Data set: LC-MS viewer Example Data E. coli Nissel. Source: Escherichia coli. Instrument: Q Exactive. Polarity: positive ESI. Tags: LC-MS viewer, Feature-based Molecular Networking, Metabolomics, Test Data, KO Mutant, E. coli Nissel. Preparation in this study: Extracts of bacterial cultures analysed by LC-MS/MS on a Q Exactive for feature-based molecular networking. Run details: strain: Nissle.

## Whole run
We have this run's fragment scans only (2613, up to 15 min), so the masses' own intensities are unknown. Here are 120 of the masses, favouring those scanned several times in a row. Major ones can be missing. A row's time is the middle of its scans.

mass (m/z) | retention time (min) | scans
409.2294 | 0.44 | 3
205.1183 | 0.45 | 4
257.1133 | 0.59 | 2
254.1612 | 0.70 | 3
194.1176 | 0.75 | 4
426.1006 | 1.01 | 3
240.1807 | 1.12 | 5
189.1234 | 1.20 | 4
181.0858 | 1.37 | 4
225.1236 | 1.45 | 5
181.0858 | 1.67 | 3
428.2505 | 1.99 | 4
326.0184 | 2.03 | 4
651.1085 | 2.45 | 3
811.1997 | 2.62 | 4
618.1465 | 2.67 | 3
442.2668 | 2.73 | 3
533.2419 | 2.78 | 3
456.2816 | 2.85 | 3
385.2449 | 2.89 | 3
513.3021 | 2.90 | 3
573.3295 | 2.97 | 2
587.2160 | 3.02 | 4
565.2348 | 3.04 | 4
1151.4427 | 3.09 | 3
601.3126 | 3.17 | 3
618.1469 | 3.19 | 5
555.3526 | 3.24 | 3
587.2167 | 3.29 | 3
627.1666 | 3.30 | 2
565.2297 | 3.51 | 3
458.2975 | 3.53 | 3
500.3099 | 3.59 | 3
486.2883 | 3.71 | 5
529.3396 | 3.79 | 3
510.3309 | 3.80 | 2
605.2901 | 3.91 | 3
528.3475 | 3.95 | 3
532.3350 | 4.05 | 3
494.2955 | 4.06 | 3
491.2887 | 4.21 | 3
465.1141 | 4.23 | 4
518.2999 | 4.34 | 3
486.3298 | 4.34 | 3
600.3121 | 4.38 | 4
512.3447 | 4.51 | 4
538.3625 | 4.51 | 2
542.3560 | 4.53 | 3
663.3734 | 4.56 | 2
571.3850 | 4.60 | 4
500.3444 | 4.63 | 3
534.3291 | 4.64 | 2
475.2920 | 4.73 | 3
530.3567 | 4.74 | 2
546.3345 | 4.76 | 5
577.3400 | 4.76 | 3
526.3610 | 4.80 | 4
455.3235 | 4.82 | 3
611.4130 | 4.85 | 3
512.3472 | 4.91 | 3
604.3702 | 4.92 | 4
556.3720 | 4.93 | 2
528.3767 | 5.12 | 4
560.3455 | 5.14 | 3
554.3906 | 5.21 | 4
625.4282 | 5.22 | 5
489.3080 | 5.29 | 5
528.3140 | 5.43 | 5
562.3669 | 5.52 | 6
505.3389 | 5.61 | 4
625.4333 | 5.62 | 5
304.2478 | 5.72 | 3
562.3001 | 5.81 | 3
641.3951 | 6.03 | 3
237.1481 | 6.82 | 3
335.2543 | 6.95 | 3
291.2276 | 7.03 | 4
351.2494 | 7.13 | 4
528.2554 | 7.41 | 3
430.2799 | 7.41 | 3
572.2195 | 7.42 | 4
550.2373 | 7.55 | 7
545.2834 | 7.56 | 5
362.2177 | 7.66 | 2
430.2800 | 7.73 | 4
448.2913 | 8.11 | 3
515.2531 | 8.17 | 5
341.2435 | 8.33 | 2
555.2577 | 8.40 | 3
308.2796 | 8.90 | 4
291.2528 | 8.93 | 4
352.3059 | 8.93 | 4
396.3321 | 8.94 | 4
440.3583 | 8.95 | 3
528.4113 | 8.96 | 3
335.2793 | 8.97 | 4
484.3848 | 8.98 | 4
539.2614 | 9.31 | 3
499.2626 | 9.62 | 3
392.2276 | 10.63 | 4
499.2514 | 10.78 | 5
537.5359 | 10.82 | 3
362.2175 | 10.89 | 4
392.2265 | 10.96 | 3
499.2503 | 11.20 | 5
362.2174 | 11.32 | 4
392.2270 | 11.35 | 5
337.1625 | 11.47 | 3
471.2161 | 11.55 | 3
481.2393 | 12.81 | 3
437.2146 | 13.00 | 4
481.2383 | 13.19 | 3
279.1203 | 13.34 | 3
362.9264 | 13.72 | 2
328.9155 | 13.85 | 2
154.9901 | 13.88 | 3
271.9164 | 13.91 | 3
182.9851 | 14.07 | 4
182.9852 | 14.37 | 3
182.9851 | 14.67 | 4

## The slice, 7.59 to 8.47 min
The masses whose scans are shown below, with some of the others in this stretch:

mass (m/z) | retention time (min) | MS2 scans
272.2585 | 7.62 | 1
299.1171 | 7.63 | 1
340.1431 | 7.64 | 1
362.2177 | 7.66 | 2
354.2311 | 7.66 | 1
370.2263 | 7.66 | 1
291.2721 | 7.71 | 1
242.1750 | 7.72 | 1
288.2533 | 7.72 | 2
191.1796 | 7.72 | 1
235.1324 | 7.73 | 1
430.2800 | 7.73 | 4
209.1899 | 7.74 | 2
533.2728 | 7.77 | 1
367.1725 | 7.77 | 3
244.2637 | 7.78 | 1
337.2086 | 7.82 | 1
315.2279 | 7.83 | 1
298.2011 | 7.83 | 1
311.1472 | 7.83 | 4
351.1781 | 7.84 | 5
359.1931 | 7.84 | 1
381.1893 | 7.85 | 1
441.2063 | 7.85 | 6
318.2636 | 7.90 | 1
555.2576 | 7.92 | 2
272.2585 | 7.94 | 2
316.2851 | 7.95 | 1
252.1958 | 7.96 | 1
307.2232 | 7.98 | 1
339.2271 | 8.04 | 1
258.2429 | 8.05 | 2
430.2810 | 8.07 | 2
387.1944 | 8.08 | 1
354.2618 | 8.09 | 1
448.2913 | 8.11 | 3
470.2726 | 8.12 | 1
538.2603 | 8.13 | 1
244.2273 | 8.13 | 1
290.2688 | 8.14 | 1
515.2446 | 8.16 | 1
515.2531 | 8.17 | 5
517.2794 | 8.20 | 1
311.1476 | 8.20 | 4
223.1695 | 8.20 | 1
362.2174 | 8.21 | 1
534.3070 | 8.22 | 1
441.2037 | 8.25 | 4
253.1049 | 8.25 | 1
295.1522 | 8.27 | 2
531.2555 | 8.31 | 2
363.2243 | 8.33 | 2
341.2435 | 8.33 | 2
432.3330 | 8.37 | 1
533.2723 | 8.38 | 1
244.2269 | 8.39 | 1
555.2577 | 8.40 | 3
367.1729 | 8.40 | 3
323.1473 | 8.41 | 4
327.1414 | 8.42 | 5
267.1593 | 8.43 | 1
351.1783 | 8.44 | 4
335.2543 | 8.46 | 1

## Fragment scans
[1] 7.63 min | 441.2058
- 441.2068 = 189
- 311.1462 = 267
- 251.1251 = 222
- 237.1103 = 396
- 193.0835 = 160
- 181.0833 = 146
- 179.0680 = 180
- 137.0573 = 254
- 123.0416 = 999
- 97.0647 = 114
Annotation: Probably not a sample metabolite as such: magnesium adduct ion, MgC17H34N2O8Na+. Estimated probability 0.56.

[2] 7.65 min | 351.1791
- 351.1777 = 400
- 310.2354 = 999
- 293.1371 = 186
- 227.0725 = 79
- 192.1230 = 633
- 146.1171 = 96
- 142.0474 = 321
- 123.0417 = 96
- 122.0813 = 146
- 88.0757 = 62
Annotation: Best ion formula, uncertain: C17H28NaO6+. This scan alone may not settle the call. Much of the strong signal is not assigned to this ion.

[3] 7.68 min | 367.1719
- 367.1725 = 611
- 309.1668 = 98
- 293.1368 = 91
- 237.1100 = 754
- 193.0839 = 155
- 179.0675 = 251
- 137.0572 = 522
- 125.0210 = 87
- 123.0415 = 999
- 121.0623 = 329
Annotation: Ion C17H28NaO7+, likely [M+Na]+ of C17H28O7; structure open. Estimated probability 0.83.
Fragment ions: 121.0623 C6H10NaO+ | 123.0415 C5H8NaO2+ | 125.0210 C4H6NaO3+ | 137.0572 C6H10NaO2+ | 179.0675 C8H12NaO3+ | 193.0839 C9H14NaO3+ | 237.1100 C11H18NaO4+ | 293.1368 C14H22NaO5+ (loss of C3H6O2) | 309.1668 C15H26NaO5+ (loss of C2H2O2) | 367.1725 precursor

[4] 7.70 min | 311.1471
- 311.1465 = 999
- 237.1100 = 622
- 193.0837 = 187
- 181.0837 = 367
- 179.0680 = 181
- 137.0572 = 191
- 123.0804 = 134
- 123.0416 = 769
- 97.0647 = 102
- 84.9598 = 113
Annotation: Ion C14H24NaO6+, likely [M+Na]+ of C14H24O6; structure open. Estimated probability 0.85.
Fragment ions: 97.0647 C6H9O+ | 123.0416 C5H8NaO2+ | 123.0804 C8H11O+ | 137.0572 C6H10NaO2+ | 179.0680 C8H12NaO3+ | 181.0837 C8H14NaO3+ | 193.0837 C9H14NaO3+ | 237.1100 C11H18NaO4+ (loss of C3H6O2) | 311.1465 precursor

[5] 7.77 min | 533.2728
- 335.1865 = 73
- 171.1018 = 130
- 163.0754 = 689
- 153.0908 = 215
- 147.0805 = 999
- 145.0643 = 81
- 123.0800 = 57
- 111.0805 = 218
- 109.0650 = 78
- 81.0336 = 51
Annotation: Fragments with one fitting formula: 171.1018 C9H15O3+, 145.0643 C10H9O+, 123.0800 C8H11O+, 111.0805 C7H11O+, 109.0650 C7H9O+, 81.0336 C5H5O+. Ranked ion formulas (unconfirmed): C27H42NaO9+ 0.34.

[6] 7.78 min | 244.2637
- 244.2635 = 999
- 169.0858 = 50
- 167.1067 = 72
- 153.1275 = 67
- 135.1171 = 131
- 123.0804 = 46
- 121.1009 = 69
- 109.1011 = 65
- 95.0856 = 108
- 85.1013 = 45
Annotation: Fragments with one fitting formula: 85.1013 C6H13+.

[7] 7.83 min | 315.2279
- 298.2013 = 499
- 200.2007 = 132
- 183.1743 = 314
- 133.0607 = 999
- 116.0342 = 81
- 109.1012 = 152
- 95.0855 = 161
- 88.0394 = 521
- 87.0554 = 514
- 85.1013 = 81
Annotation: Ion C16H31N2O4+, likely [M+H]+ of C16H30N2O4; structure open. Estimated probability 0.99. Class: Carboxylic acids and derivatives.
Fragment ions: 85.1013 C6H13+ | 87.0554 C3H7N2O+ | 88.0394 C3H6NO2+ | 95.0855 C7H11+ | 109.1012 C8H13+ | 116.0342 C4H6NO3+ | 133.0607 C4H9N2O3+ | 183.1743 C12H23O+ | 200.2007 C12H26NO+ | 298.2013 C16H28NO4+ (loss of NH3)

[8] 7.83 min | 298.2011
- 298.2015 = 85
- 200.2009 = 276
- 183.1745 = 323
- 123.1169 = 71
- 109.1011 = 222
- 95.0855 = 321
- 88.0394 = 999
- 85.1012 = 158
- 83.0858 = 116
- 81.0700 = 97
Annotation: Elutes with scan 7, and together they fit one molecule, C16H30N2O4, as [M+H]+ there and [M+H-NH3]+ here. That would make the ion C16H28NO4+.
Fragment ions: 81.0700 C6H9+ | 83.0858 C6H11+ | 85.1012 C6H13+ | 88.0394 C3H6NO2+ | 95.0855 C7H11+ | 109.1011 C8H13+ | 123.1169 C9H15+ | 183.1745 C12H23O+ | 200.2009 C12H26NO+ (loss of C4H2O3) | 298.2015 precursor

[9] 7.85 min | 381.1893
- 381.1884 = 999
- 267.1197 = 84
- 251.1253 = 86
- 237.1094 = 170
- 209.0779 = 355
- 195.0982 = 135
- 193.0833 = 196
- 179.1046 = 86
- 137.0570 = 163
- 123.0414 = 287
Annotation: Ion C18H30NaO7+, likely [M+Na]+ of C18H30O7; structure open. Estimated probability 0.94.
Fragment ions: 123.0414 C5H8NaO2+ | 137.0570 C6H10NaO2+ | 179.1046 C9H16NaO2+ | 193.0833 C9H14NaO3+ | 195.0982 C9H16NaO3+ | 209.0779 C9H14NaO4+ | 237.1094 C11H18NaO4+ | 251.1253 C12H20NaO4+ | 267.1197 C12H20NaO5+ | 381.1884 precursor

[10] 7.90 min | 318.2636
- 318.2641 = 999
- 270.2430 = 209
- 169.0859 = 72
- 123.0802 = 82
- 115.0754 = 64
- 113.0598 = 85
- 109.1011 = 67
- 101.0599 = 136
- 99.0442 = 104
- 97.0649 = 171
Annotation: Ranked ion formulas (unconfirmed): C17H36NO4+ 0.89. Under C17H36NO4+: assigned ions: 270.2430 C16H32NO2+, 169.0859 C9H13O3+, 123.0802 C8H11O+, 115.0754 C6H11O2+, 113.0598 C6H9O2+, 109.1011 C8H13+, 101.0599 C5H9O2+, 99.0442 C5H7O2+, 97.0649 C6H9O+.

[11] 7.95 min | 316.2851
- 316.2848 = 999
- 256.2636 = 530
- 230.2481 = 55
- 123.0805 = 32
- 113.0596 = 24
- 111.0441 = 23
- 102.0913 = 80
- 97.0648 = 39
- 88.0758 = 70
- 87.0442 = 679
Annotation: Tentatively 2-[dodecyl(2-hydroxyethyl)amino]ethyl acetate, CCCCCCCCCCCCN(CCO)CCOC(C)=O or a related isomer (C18H37NO3, [M+H]+). Estimated probability 0.58.
Fragment ions: 87.0442 C4H7O2+ | 88.0758 C4H10NO+ | 97.0648 C6H9O+ | 102.0913 C5H12NO+ | 123.0805 C8H11O+ | 230.2481 C14H32NO+ (loss of C4H6O2) | 256.2636 C16H34NO+ (loss of C2H4O2) | 316.2848 precursor

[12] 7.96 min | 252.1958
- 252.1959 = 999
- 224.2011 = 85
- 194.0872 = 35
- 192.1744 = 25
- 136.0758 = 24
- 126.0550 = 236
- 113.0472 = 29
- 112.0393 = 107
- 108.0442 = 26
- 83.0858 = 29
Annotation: The ion is C15H26NO2+. Estimated probability 1.00.
Fragment ions: 83.0858 C6H11+ | 108.0442 C6H6NO+ | 112.0393 C5H6NO2+ | 126.0550 C6H8NO2+ | 136.0758 C8H10NO+ | 192.1744 C13H22N+ (loss of C2H4O2) | 224.2011 C14H26NO+ (loss of CO) | 252.1959 precursor

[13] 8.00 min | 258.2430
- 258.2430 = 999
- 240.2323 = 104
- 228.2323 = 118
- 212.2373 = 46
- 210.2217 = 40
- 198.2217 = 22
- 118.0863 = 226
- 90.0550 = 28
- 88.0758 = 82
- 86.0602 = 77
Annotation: Ion C15H32NO2+, likely [M+H]+ of C15H31NO2; structure open. Estimated probability 0.75.
Fragment ions: 86.0602 C4H8NO+ | 88.0758 C4H10NO+ | 90.0550 C3H8NO2+ | 118.0863 C5H12NO2+ | 198.2217 C13H28N+ (loss of C2H4O2) | 210.2217 C14H28N+ (loss of CH4O2) | 212.2373 C14H30N+ (loss of CH2O2) | 228.2323 C14H30NO+ (loss of CH2O) | 240.2323 C15H30NO+ (loss of H2O) | 258.2430 precursor

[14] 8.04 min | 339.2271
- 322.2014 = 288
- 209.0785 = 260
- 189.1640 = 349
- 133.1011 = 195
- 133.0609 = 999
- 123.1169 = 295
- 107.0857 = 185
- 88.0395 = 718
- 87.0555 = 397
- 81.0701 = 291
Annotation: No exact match. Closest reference: FA 14:1 amide of asparagine ([M+H]+ 341.2435), shifted by -2.0157 (-H2). Ion C18H31N2O4+, neutral C18H30N2O4. Reads as two fewer hydrogens (one more ring or double bond). Treat the relationship as a lead only.
Fragment ions: 81.0701 C6H9+ | 87.0555 C3H7N2O+ | 88.0395 C3H6NO2+ | 107.0857 C8H11+ | 123.1169 C9H15+ | 133.0609 C4H9N2O3+ | 133.1011 C10H13+ | 189.1640 C14H21+ | 322.2014 C18H28NO4+ (loss of NH3)

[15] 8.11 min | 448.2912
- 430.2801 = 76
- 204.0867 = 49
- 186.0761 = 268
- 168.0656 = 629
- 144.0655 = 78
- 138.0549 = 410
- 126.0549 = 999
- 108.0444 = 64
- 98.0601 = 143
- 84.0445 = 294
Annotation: Ion C22H42NO8+, likely [M+H]+ of C22H41NO8; structure open. Estimated probability 0.99.
Fragment ions: 84.0445 C4H6NO+ | 98.0601 C5H8NO+ | 108.0444 C6H6NO+ | 126.0549 C6H8NO2+ | 138.0549 C7H8NO2+ | 144.0655 C6H10NO3+ | 168.0656 C8H10NO3+ | 186.0761 C8H12NO4+ | 204.0867 C8H14NO5+ | 430.2801 C22H40NO7+ (loss of H2O)
Chance of each structure for C22H41NO8 [M+H]+: CC(=O)N(C(=O)CCCCCCCCCCCCCO)C1C(O)OC(CO)C(O)C1O (in silico) 0.09 | CCCCCCCCCCCC(O)CC(=O)C1(O)OC(CO)C(O)C(O)C1NC(C)=O 0.05 | CCCCCCCCCCCC(O)CC(=O)OC1OC(CO)C(O)C(O)C1NC(C)=O 0.05 | none of these 0.81

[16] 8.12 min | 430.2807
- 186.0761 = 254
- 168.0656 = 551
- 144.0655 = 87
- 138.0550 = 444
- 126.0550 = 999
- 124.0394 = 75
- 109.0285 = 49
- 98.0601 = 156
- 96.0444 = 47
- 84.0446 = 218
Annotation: Elutes with scan 15, and together they fit one molecule, C22H41NO8, as [M+H]+ there and [M+H-H2O]+ here. That would make the ion C22H40NO7+.
Fragment ions: 84.0446 C4H6NO+ | 96.0444 C5H6NO+ | 98.0601 C5H8NO+ | 109.0285 C6H5O2+ | 124.0394 C6H6NO2+ | 126.0550 C6H8NO2+ | 138.0550 C7H8NO2+ | 144.0655 C6H10NO3+ | 168.0656 C8H10NO3+ | 186.0761 C8H12NO4+
Chance of each structure for C22H41NO8 [M+H-H2O]+: CCCCCCCCCCCC(O)CC(=O)OC1C(O)C(CO)OC(O)C1NC(C)=O 0.09 | none of these 0.91

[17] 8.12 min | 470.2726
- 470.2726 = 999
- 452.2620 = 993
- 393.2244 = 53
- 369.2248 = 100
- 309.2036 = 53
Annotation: Comes out with scan 15, and the two masses fit one molecule, C22H41NO8, as [M+H]+ there and [M+Na]+ here. The ion is then C22H41NNaO8+.
Fragment ions: 309.2036 C16H30NaO4+ | 369.2248 C18H34NaO6+ | 393.2244 C20H34NaO6+ (loss of C2H7NO2) | 452.2620 C22H39NNaO7+ (loss of H2O) | 470.2726 precursor

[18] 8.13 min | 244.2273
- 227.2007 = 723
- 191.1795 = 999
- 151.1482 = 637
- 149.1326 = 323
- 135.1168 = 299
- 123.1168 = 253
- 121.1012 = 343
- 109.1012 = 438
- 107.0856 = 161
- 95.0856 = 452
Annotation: The ion is C14H30NO2+. Estimated probability 1.00.
Fragment ions: 95.0856 C7H11+ | 107.0856 C8H11+ | 109.1012 C8H13+ | 121.1012 C9H13+ | 123.1168 C9H15+ | 149.1326 C11H17+ | 151.1482 C11H19+ | 191.1795 C14H23+ (loss of 2 H2O + NH3) | 227.2007 C14H27O2+ (loss of NH3)

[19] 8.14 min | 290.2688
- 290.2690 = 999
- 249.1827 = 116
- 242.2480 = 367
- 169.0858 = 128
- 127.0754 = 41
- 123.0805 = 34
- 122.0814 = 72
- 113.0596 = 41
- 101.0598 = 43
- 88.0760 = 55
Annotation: Best ion formula, uncertain: C16H36NO3+. Estimated probability 0.87.
Fragment ions: 88.0760 C4H10NO+ | 101.0598 C5H9O2+ | 113.0596 C6H9O2+ | 122.0814 C4H12NO3+ | 123.0805 C8H11O+ | 127.0754 C7H11O2+ | 242.2480 C15H32NO+ (loss of CH4O2) | 290.2690 precursor
Chance of each structure: 16-hydroxypalmitic acid, O=C(O)CCCCCCCCCCCCCCCO as [M+NH4]+ 0.10 | hydroxyhexadecanoate, CCCCCCCCCCCCCCC(O)C(=O)O as [M+NH4]+ 0.04 | N,N-bis(2-hydroxyethyl)dodecan-1-amine oxide, CCCCCCCCCCCC[N+]([O-])(CCO)CCO as [M+H]+ 0.04 | none of these 0.82

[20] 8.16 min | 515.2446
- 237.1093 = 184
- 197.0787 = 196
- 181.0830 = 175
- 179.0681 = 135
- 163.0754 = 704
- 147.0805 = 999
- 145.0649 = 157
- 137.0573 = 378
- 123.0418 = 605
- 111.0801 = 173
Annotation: Fragments with one fitting formula: 111.0801 C7H11O+.

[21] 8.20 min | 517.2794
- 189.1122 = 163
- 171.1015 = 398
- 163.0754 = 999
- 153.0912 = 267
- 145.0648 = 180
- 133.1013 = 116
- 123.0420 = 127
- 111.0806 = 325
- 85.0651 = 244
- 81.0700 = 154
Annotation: Best ion formula, uncertain: C29H41O8+. Estimated probability 0.81.
Fragment ions: 81.0700 C6H9+ | 85.0651 C5H9O+ | 111.0806 C7H11O+ | 133.1013 C10H13+ | 145.0648 C10H9O+ | 153.0912 C9H13O2+ | 163.0754 C10H11O2+ | 171.1015 C9H15O3+ | 189.1122 C9H17O4+

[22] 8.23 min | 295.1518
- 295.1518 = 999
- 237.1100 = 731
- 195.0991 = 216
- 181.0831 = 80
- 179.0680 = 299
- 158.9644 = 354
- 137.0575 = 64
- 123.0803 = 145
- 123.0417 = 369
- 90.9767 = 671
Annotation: Best ion formula, uncertain: C14H24NaO5+. Estimated probability 0.58.
Fragment ions: 123.0417 C5H8NaO2+ | 123.0803 C8H11O+ | 137.0575 C6H10NaO2+ | 179.0680 C8H12NaO3+ | 181.0831 C8H14NaO3+ | 195.0991 C9H16NaO3+ | 237.1100 C11H18NaO4+ (loss of C3H6O) | 295.1518 precursor

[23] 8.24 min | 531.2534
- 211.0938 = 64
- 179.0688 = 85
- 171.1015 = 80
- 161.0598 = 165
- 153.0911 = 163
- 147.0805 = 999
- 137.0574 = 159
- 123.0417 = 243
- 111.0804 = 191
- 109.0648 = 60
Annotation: Fragments with one fitting formula: 171.1015 C9H15O3+, 153.0911 C9H13O2+, 111.0804 C7H11O+, 109.0648 C7H9O+.

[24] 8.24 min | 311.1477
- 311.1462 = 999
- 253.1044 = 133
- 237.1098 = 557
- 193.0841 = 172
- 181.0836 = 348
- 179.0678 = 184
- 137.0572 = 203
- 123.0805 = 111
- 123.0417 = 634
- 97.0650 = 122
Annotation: Ion C14H24NaO6+, likely [M+Na]+ of C14H24O6; structure open. Estimated probability 0.87.
Fragment ions: 97.0650 C6H9O+ | 123.0417 C5H8NaO2+ | 123.0805 C8H11O+ | 137.0572 C6H10NaO2+ | 179.0678 C8H12NaO3+ | 181.0836 C8H14NaO3+ | 193.0841 C9H14NaO3+ | 237.1098 C11H18NaO4+ (loss of C3H6O2) | 253.1044 C11H18NaO5+ (loss of C3H6O) | 311.1462 precursor

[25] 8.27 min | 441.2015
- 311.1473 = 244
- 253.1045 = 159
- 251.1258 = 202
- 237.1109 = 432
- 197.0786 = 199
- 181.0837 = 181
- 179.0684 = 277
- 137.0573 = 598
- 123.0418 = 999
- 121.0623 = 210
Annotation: Probably not a sample metabolite as such: magnesium adduct ion, MgC17H34N2O8Na+. Estimated probability 0.56.

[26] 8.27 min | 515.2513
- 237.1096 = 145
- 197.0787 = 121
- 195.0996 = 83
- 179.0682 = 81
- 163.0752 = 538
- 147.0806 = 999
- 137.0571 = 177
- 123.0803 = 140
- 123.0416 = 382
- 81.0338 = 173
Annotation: Fragments with one fitting formula: 123.0803 C8H11O+, 81.0338 C5H5O+.

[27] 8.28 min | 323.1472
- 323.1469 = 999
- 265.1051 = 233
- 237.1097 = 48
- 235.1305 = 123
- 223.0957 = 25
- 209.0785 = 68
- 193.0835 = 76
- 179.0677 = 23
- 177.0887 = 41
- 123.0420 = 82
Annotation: Ion C15H24NaO6+, likely [M+Na]+ of C15H24O6; structure open. Estimated probability 0.87.
Fragment ions: 123.0420 C5H8NaO2+ | 177.0887 C9H14NaO2+ | 179.0677 C8H12NaO3+ | 193.0835 C9H14NaO3+ | 209.0785 C9H14NaO4+ | 223.0957 C12H15O4+ | 235.1305 C12H20NaO3+ (loss of C3H4O3) | 237.1097 C11H18NaO4+ (loss of C4H6O2) | 265.1051 C12H18NaO5+ (loss of C3H6O) | 323.1469 precursor

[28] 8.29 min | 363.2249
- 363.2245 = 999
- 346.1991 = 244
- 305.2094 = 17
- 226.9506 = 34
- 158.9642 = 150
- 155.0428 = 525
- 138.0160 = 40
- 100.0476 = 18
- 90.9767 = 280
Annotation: Ion C18H32N2NaO4+, likely [M+Na]+ of C18H32N2O4; structure open. Estimated probability 0.85. Class: Carboxylic acids and derivatives. Another ion of the same compound would help confirm this.
Fragment ions: 138.0160 C4H5NNaO3+ | 155.0428 C4H8N2NaO3+ | 346.1991 C18H29NNaO4+ (loss of NH3) | 363.2245 precursor

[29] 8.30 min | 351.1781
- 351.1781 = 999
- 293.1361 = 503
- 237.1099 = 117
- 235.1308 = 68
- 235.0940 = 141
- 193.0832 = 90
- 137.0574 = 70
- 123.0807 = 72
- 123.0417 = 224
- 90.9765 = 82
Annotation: Ion C17H28NaO6+, likely [M+Na]+ of C17H28O6; structure open. Estimated probability 0.84.
Fragment ions: 123.0417 C5H8NaO2+ | 123.0807 C8H11O+ | 137.0574 C6H10NaO2+ | 193.0832 C9H14NaO3+ | 235.0940 C11H16NaO4+ | 235.1308 C12H20NaO3+ | 237.1099 C11H18NaO4+ | 293.1361 C14H22NaO5+ (loss of C3H6O) | 351.1781 precursor

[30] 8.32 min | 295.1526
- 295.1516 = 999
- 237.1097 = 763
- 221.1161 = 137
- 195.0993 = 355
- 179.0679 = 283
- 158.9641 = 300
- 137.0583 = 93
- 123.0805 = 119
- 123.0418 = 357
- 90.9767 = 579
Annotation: Best ion formula, uncertain: C14H24NaO5+. Estimated probability 0.58.
Fragment ions: 123.0418 C5H8NaO2+ | 123.0805 C8H11O+ | 179.0679 C8H12NaO3+ | 195.0993 C9H16NaO3+ | 237.1097 C11H18NaO4+ (loss of C3H6O) | 295.1516 precursor

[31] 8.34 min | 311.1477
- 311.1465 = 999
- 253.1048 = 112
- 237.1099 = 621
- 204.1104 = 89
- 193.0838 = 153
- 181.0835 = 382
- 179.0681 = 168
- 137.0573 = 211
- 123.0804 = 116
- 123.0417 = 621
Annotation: Ion C14H24NaO6+, likely [M+Na]+ of C14H24O6; structure open. Estimated probability 0.85.
Fragment ions: 123.0417 C5H8NaO2+ | 123.0804 C8H11O+ | 137.0573 C6H10NaO2+ | 179.0681 C8H12NaO3+ | 181.0835 C8H14NaO3+ | 193.0838 C9H14NaO3+ | 237.1099 C11H18NaO4+ (loss of C3H6O2) | 253.1048 C11H18NaO5+ (loss of C3H6O) | 311.1465 precursor

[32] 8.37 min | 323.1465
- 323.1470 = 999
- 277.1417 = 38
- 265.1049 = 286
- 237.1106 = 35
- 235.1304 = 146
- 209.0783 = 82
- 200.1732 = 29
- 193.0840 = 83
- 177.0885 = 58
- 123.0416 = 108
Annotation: Ion C15H24NaO6+, likely [M+Na]+ of C15H24O6; structure open. Estimated probability 0.86.
Fragment ions: 123.0416 C5H8NaO2+ | 177.0885 C9H14NaO2+ | 193.0840 C9H14NaO3+ | 209.0783 C9H14NaO4+ | 235.1304 C12H20NaO3+ (loss of C3H4O3) | 237.1106 C11H18NaO4+ (loss of C4H6O2) | 265.1049 C12H18NaO5+ (loss of C3H6O) | 277.1417 C14H22NaO4+ (loss of CH2O2) | 323.1470 precursor

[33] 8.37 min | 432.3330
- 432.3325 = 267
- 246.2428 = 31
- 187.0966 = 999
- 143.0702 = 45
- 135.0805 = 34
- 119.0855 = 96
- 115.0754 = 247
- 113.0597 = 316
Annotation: Ranked ion formulas (unconfirmed): C23H46NO6+ 0.57. Under C23H46NO6+: fragment formulas: 187.0966 C9H15O4+, 143.0702 C7H11O3+, 119.0855 C9H11+, 115.0754 C6H11O2+, 113.0597 C6H9O2+.

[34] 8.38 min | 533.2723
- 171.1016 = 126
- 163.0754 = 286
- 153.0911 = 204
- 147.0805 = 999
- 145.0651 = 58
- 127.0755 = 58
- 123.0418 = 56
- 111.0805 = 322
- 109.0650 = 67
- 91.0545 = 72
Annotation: Fragments with one fitting formula: 171.1016 C9H15O3+, 153.0911 C9H13O2+, 127.0755 C7H11O2+, 111.0805 C7H11O+, 109.0650 C7H9O+, 91.0545 C7H7+. Ranked ion formulas (unconfirmed): C22H46O12P+ 0.40; C33H41O4S+ 0.32; C27H42NaO9+ 0.23.

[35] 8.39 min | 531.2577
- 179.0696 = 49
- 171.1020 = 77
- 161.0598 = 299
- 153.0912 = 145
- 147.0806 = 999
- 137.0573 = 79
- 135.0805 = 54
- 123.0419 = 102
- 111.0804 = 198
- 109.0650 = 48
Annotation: Fragments with one fitting formula: 171.1020 C9H15O3+, 153.0912 C9H13O2+, 135.0805 C9H11O+, 111.0804 C7H11O+. Ranked ion formulas (unconfirmed): C27H40NaO9+ 0.12.

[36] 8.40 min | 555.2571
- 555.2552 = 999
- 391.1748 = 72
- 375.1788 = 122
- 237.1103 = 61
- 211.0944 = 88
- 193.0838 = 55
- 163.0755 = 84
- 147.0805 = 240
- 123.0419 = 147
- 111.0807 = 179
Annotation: Best ion formula, uncertain: C29H40NaO9+. Estimated probability 0.64.
Fragment ions: 111.0807 C7H11O+ | 123.0419 C5H8NaO2+ | 147.0805 C10H11O+ | 163.0755 C10H11O2+ | 193.0838 C9H14NaO3+ | 211.0944 C9H16NaO4+ | 237.1103 C11H18NaO4+ | 375.1788 C19H28NaO6+ | 391.1748 C21H27O7+ | 555.2552 precursor

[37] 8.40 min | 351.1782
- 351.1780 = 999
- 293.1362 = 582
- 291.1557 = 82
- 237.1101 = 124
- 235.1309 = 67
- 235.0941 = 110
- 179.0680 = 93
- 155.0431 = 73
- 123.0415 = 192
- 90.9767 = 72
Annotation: Ion C17H28NaO6+, likely [M+Na]+ of C17H28O6; structure open. Estimated probability 0.83.
Fragment ions: 123.0415 C5H8NaO2+ | 179.0680 C8H12NaO3+ | 235.0941 C11H16NaO4+ | 235.1309 C12H20NaO3+ | 237.1101 C11H18NaO4+ | 293.1362 C14H22NaO5+ (loss of C3H6O) | 351.1780 precursor

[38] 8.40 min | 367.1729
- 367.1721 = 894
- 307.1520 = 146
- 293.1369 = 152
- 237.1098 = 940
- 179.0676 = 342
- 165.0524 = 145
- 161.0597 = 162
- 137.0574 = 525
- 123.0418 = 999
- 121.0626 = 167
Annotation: Ion C17H28NaO7+, likely [M+Na]+ of C17H28O7; structure open. Estimated probability 0.83.
Fragment ions: 121.0626 C6H10NaO+ | 123.0418 C5H8NaO2+ | 137.0574 C6H10NaO2+ | 161.0597 C10H9O2+ | 165.0524 C7H10NaO3+ | 179.0676 C8H12NaO3+ | 237.1098 C11H18NaO4+ | 293.1369 C14H22NaO5+ (loss of C3H6O2) | 307.1520 C15H24NaO5+ (loss of C2H4O2) | 367.1721 precursor

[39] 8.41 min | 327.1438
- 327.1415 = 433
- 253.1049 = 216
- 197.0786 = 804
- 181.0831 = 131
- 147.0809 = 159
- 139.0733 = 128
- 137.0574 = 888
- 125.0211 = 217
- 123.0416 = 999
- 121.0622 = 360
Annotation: Mass differences fit C6H12O6 to 147.0809.

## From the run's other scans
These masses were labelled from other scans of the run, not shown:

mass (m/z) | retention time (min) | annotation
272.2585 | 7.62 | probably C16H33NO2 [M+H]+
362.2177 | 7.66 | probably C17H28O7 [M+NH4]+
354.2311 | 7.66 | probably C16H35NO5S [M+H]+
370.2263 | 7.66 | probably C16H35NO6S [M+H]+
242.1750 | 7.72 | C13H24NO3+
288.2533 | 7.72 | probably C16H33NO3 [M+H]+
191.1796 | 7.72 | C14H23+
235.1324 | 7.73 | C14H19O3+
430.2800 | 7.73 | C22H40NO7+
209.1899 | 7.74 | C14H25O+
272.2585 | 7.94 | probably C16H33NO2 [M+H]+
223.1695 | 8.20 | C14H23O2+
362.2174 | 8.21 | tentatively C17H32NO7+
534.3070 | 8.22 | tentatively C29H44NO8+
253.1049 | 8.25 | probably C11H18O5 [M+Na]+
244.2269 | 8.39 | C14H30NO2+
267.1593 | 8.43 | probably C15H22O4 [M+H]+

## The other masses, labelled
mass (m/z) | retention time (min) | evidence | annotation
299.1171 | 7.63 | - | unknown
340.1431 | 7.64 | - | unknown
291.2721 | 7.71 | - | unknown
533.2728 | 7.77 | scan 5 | unknown
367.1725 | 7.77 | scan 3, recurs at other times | probably C17H28O7 [M+Na]+ (perhaps background, or a peak's tail)
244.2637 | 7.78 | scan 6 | unknown
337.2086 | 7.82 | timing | probably [M+Na]+ of the molecule that gives 315.2279 (C16H30N2O4)
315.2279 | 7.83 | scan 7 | probably C16H30N2O4 [M+H]+
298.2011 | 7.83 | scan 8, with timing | probably [M+H-NH3]+ of the molecule that gives 315.2279 (C16H30N2O4)
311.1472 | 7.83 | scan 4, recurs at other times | probably C14H24O6 [M+Na]+ (perhaps background, or a peak's tail)
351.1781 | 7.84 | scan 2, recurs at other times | tentatively C17H28NaO6+ (the spectrum may be mixed) (perhaps background, or a peak's tail)
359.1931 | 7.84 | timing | probably [M+2Na-H]+ of the molecule that gives 315.2279 (C16H30N2O4)
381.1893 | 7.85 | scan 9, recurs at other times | probably C18H30O7 [M+Na]+ (perhaps background, or a peak's tail)
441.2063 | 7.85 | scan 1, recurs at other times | probably a magnesium adduct ion (perhaps background, or a peak's tail)
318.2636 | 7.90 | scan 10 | unknown
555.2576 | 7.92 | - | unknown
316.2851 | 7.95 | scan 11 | tentatively 2-[dodecyl(2-hydroxyethyl)amino]ethyl acetate or an isomer, C18H37NO3 [M+H]+, usually a lab contaminant
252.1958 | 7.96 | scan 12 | C15H26NO2+
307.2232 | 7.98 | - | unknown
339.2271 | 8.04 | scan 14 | probably C18H30N2O4 [M+H]+
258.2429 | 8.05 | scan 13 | probably C15H31NO2 [M+H]+
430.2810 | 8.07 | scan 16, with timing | probably [M+H-H2O]+ of the molecule that gives 448.2913 (C22H41NO8)
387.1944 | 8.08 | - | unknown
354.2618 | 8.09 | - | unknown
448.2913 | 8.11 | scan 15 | probably C22H41NO8 [M+H]+
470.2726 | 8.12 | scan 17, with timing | probably [M+Na]+ of the molecule that gives 448.2913 (C22H41NO8)
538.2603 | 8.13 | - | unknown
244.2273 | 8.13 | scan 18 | C14H30NO2+
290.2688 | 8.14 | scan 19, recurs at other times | tentatively C16H36NO3+ (perhaps background, or a peak's tail)
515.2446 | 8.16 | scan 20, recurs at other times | unknown (perhaps background, or a peak's tail)
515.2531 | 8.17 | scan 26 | unknown
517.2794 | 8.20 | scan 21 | tentatively C29H41O8+
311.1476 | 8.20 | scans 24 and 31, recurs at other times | probably C14H24O6 [M+Na]+ (perhaps background, or a peak's tail)
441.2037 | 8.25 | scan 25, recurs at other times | probably a magnesium adduct ion (perhaps background, or a peak's tail)
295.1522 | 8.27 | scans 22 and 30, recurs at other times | tentatively C14H24NaO5+ (perhaps background, or a peak's tail)
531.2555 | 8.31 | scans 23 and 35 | unknown
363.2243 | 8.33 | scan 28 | probably C18H32N2O4 [M+Na]+
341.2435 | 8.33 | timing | probably [M+H]+ of the molecule that gives 363.2243 (C18H32N2O4)
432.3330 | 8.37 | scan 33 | unknown
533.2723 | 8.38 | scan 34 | unknown
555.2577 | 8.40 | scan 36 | tentatively C29H40NaO9+
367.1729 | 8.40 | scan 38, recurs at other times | probably C17H28O7 [M+Na]+ (perhaps background, or a peak's tail)
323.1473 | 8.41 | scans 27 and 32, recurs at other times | probably C15H24O6 [M+Na]+ (perhaps background, or a peak's tail)
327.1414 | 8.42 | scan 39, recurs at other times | unknown (perhaps background, or a peak's tail)
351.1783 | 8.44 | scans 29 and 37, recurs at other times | probably C17H28O6 [M+Na]+ (perhaps background, or a peak's tail)
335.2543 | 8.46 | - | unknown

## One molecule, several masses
- At 7.83 min, 4 masses probably come from one molecule, C16H30N2O4: 315.2279 [M+H]+, 337.2086 [M+Na]+, 359.1931 [M+2Na-H]+ and 298.2011 [M+H-NH3]+.
- At 8.11 min, 3 masses probably come from one molecule, C22H41NO8: 448.2913 [M+H]+, 470.2726 [M+Na]+ and 430.2810 [M+H-H2O]+.
- At 8.33 min, 2 masses probably come from one molecule, C18H32N2O4: 363.2243 [M+Na]+ and 341.2435 [M+H]+.